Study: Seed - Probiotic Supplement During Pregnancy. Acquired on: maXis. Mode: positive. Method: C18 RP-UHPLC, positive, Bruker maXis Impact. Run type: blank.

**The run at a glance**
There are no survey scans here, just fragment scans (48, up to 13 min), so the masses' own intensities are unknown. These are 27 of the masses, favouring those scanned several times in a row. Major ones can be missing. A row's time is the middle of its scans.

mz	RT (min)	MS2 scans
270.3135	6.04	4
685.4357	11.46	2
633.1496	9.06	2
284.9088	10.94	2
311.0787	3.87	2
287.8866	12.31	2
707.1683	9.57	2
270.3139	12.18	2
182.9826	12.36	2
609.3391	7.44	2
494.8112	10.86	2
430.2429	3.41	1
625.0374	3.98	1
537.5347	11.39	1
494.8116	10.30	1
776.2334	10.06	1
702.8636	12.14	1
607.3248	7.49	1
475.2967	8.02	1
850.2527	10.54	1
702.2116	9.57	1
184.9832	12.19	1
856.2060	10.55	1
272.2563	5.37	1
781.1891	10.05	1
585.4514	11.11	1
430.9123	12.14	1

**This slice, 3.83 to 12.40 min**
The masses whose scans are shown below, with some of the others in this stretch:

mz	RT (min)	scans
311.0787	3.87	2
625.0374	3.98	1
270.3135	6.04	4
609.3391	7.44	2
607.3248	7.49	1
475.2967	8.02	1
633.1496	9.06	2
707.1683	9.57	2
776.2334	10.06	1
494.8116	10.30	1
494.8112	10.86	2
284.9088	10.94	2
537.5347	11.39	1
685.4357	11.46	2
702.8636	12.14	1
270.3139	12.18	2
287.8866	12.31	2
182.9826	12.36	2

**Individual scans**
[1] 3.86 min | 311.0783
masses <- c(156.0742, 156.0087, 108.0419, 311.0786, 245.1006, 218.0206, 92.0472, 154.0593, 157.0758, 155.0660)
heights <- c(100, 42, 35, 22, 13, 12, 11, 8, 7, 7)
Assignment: The ion is C12H15N4O4S+. A better scan would help confirm this.

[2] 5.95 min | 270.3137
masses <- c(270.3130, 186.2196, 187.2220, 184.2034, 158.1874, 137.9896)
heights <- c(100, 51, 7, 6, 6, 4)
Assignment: Tentative composition C18H40N+.

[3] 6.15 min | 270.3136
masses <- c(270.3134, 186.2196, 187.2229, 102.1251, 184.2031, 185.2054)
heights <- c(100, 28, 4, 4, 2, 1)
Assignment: Tentative composition C18H40N+. A better scan would help confirm this.

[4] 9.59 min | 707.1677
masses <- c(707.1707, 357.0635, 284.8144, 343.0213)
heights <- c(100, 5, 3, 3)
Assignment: Reads as siloxane background ion. A better scan would help confirm this. Confidence 0.93.

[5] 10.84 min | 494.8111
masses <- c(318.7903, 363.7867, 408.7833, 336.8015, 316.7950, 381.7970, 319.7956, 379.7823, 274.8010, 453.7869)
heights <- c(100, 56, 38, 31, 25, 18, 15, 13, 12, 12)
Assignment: Reads as inorganic or metal-containing ion. Confidence 0.80.

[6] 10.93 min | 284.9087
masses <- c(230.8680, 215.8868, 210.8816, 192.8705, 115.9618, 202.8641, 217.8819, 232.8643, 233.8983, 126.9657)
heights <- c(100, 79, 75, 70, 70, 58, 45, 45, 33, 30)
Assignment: Reads as inorganic or metal-containing ion. Confidence 0.80.

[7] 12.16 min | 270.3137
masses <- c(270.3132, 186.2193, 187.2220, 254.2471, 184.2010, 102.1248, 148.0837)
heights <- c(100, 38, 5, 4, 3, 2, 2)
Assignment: The ion is C18H40N+. A better scan would help confirm this.

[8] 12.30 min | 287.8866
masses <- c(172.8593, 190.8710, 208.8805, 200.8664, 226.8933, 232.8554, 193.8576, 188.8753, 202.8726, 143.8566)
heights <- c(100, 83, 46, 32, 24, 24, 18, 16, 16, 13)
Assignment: Reads as inorganic or metal-containing ion. Confidence 0.80.

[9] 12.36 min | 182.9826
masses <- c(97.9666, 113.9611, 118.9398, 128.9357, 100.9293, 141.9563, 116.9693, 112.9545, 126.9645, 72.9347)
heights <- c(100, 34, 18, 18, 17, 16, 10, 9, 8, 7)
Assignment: Reads as inorganic or metal-containing ion. Confidence 0.80.

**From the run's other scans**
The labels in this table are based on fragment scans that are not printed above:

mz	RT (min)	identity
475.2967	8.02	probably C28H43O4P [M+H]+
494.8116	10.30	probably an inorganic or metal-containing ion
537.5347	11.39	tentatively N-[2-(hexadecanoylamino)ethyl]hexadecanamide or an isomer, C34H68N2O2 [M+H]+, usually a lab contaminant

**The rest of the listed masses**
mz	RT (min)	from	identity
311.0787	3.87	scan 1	probably C12H15N4O4S+
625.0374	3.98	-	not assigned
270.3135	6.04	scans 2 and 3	tentatively C18H40N+
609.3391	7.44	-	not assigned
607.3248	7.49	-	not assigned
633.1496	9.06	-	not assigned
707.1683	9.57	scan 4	probably a siloxane background ion
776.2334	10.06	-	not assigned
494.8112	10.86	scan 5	probably an inorganic or metal-containing ion
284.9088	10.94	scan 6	probably an inorganic or metal-containing ion
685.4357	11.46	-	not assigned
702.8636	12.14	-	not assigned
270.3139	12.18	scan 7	probably C18H40N+
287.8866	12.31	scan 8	probably an inorganic or metal-containing ion
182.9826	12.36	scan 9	probably an inorganic or metal-containing ion